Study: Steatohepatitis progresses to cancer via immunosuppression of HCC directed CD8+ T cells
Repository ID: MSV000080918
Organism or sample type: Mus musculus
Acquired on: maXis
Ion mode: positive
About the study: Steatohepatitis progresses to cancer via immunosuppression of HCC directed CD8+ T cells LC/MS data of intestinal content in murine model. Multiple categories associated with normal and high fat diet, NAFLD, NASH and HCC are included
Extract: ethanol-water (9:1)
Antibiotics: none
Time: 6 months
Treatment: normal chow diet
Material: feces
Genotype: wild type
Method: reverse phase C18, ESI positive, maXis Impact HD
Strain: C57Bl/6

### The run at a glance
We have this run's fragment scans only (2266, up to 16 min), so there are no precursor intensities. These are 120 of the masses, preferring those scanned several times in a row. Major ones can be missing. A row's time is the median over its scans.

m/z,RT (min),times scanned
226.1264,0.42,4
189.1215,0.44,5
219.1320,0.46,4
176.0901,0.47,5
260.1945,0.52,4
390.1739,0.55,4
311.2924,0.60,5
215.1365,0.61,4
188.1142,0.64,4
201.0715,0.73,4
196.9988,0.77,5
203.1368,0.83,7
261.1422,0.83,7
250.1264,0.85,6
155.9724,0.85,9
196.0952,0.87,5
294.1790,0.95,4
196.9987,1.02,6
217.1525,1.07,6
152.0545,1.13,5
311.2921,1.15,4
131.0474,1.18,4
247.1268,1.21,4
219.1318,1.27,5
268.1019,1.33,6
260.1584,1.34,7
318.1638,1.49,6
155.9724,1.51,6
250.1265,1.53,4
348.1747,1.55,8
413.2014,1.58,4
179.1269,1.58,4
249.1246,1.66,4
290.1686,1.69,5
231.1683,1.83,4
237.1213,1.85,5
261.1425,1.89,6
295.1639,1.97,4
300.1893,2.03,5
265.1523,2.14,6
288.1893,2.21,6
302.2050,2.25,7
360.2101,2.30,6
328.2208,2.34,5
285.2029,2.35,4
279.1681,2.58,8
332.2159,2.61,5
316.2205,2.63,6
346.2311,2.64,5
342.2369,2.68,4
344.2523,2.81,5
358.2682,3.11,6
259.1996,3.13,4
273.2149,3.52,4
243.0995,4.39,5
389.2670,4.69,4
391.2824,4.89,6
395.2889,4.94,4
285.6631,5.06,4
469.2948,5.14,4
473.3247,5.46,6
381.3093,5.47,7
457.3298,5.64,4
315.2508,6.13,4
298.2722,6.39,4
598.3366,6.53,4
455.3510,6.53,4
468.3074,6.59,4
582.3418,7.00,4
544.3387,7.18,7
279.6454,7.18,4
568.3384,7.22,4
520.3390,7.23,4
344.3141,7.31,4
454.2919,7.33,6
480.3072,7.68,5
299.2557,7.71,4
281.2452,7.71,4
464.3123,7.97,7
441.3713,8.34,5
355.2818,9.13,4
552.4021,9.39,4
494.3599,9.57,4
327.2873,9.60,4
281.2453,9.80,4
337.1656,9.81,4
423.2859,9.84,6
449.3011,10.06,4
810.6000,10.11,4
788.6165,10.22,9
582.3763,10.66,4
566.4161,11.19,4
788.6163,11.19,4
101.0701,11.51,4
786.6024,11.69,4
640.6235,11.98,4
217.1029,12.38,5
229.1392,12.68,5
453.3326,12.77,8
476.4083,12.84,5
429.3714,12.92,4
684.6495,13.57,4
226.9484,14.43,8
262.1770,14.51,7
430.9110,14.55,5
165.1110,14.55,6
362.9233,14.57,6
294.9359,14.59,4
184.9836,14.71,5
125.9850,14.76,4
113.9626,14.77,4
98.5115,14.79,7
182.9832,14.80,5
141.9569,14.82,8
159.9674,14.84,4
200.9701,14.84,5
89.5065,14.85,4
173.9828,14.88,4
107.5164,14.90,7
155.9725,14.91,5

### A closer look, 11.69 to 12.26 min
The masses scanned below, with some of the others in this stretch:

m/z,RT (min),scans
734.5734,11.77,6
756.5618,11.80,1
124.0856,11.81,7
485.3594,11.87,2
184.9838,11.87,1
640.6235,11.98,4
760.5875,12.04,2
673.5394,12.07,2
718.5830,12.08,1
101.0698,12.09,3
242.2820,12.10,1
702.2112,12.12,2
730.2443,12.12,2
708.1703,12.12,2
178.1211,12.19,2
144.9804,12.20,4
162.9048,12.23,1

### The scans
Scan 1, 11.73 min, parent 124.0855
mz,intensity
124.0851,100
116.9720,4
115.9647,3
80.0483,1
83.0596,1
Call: The ion is C6H10N3+. This scan alone may not settle the call.

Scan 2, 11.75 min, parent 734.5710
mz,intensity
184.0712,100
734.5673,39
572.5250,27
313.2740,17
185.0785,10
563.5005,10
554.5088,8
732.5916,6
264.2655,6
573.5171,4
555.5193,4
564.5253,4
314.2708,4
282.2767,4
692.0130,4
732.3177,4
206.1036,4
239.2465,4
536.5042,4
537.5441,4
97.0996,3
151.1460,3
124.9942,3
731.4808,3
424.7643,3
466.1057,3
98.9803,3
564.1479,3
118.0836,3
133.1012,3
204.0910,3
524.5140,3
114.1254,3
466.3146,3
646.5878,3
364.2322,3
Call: Best ion formula, uncertain: C40H81NO8P+. Estimated probability 0.57.
Fragment ions: 184.0712 = C5H15NO4P+; 185.0785 = C9H13O4+; 264.2655 = C18H34N+; 313.2740 = C22H35N+•; 554.5088 = C34H68NO4+; 563.5005 = C36H67O4+; 573.5171 = C38H69O3+; 734.5673 = C40H81NO8P+ (precursor)

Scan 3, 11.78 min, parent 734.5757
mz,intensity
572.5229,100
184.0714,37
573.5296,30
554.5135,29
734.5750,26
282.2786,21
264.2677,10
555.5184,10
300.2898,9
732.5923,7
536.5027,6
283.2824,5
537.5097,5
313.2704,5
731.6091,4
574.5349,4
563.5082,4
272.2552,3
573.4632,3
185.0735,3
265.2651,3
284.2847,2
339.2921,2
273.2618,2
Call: Neutral losses: C6H10O5 to 572.5229, C6H12O6 to 554.5135. Formula candidates: C39H81N3O7P+, score 0.18. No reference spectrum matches.

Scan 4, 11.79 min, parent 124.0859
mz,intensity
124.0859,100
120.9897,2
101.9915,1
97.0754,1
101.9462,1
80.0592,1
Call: The ion is C6H10N3+. This scan alone may not settle the call.

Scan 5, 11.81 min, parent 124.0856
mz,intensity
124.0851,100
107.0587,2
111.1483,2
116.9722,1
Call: The ion is C6H10N3+. This scan alone may not settle the call.

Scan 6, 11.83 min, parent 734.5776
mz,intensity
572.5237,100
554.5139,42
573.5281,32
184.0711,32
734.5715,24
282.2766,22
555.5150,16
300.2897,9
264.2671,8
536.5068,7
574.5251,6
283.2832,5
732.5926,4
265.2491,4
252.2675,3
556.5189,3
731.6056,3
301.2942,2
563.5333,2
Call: Neutral losses: C6H10O5 to 572.5237, C6H12O6 to 554.5139. No confident formula. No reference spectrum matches.

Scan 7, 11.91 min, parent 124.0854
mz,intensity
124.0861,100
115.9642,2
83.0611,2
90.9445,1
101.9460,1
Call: The ion is C6H10N3+. This scan alone may not settle the call.

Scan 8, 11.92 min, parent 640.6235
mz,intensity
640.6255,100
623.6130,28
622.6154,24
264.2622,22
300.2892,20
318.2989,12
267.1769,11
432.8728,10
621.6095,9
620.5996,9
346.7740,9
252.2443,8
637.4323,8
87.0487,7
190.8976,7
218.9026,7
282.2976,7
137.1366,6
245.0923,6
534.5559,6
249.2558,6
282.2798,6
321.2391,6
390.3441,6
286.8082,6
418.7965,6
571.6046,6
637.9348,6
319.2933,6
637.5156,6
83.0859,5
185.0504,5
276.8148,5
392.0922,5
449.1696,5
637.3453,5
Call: Fragments with one fitting formula: 83.0859 C6H11+. No confident formula. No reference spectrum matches.

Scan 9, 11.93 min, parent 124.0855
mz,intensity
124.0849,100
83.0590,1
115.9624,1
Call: Best ion formula, uncertain: C6H10N3+. This scan alone may not settle the call. Estimated probability 0.89.
Fragment ions: 83.0590 = C4H7N2+ (C2H3N lost); 124.0849 = C6H10N3+ (precursor)

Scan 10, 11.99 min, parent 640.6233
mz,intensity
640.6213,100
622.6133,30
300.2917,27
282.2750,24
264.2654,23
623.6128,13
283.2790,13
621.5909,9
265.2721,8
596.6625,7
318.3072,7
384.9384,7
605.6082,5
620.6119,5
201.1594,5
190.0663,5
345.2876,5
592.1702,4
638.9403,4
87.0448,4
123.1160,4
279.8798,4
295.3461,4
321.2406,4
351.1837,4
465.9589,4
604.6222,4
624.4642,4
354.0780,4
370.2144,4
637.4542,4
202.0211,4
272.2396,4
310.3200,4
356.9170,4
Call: The ion is C40H82NO4+.

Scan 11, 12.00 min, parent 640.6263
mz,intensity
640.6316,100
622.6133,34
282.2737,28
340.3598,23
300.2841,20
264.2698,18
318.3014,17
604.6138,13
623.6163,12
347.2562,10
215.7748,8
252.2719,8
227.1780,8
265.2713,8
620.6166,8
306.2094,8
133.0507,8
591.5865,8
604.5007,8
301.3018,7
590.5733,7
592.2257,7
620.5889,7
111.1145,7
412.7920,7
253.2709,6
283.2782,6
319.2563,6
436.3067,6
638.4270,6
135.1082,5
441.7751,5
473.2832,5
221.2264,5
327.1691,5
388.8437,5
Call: Neutral losses: H2O to 622.6133, HF to 620.6166. No confident formula. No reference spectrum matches.

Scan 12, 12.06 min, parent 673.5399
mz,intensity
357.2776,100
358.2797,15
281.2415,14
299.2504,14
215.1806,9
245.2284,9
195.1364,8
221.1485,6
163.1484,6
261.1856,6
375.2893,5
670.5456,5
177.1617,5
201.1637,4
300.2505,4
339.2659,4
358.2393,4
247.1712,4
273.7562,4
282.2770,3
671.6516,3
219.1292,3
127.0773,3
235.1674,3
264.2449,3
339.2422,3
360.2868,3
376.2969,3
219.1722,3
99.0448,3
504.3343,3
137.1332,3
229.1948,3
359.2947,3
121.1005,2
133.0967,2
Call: [M+H]+ of C42H72O6; a weak lead is CCCCCCCCC=CCCCCCCCC(=O)OC1CCC2(C)C(C1)CC(O)C1C2CC(O)C2(C)C(C(C)CCC(=O)O)CCC12 or something close to it. This scan alone may not settle the call. Estimated probability 0.69.
Fragment ions: 177.1617 = C13H21+; 195.1364 = C12H19O2+; 357.2776 = C24H37O2+

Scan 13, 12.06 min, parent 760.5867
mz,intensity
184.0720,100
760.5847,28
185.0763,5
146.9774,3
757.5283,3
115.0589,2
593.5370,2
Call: A weak lead: PC 34:1, C42H82NO8P, [M+H]+. Estimated probability 0.69.
Fragment ions: 184.0720 = C5H15NO4P+; 760.5847 = C42H83NO8P+ (precursor)

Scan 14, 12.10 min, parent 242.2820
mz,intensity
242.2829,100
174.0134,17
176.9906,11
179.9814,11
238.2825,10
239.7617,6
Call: Best ion formula, uncertain: C16H36N+.

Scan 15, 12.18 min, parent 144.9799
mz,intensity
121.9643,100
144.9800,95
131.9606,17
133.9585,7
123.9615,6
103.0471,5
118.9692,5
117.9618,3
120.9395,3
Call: Likely inorganic or metal-containing ion. Estimated probability 0.80.

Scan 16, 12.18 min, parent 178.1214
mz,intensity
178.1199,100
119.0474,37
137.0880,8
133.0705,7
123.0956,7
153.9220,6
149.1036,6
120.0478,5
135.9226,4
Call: Best ion formula, uncertain: C11H16NO+.

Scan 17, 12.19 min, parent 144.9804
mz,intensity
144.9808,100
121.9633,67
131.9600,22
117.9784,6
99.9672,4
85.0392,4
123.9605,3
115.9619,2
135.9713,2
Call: Likely inorganic or metal-containing ion. Estimated probability 0.80.

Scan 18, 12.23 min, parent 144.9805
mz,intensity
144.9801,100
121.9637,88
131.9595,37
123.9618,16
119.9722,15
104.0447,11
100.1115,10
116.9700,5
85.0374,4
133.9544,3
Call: Likely inorganic or metal-containing ion. Estimated probability 0.80.

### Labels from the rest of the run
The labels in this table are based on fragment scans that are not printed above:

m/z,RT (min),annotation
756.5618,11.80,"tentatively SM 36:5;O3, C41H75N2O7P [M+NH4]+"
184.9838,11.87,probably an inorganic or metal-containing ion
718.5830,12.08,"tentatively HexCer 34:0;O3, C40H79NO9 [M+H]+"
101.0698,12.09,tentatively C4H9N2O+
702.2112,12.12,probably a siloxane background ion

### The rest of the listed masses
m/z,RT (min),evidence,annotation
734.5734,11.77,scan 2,tentatively C40H81NO8P+
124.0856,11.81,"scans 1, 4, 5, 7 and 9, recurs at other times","probably C6H10N3+ (perhaps background, or a peak's tail)"
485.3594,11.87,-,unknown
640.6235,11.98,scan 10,probably C40H82NO4+
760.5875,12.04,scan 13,"tentatively PC 34:1, C42H82NO8P [M+H]+"
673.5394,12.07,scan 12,"tentatively CCCCCCCCC=CCCCCCCCC(=O)OC1CCC2(C)C(C1)CC(O)C1C2CC(O)C2(C)C(C(C)CCC(=O)O)CCC12 or an isomer, C42H72O6 [M+H]+"
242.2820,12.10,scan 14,tentatively C16H36N+
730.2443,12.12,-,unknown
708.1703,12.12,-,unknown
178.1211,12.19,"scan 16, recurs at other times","tentatively C11H16NO+ (perhaps background, or a peak's tail)"
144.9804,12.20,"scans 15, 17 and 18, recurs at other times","probably an inorganic or metal-containing ion (perhaps background, or a peak's tail)"
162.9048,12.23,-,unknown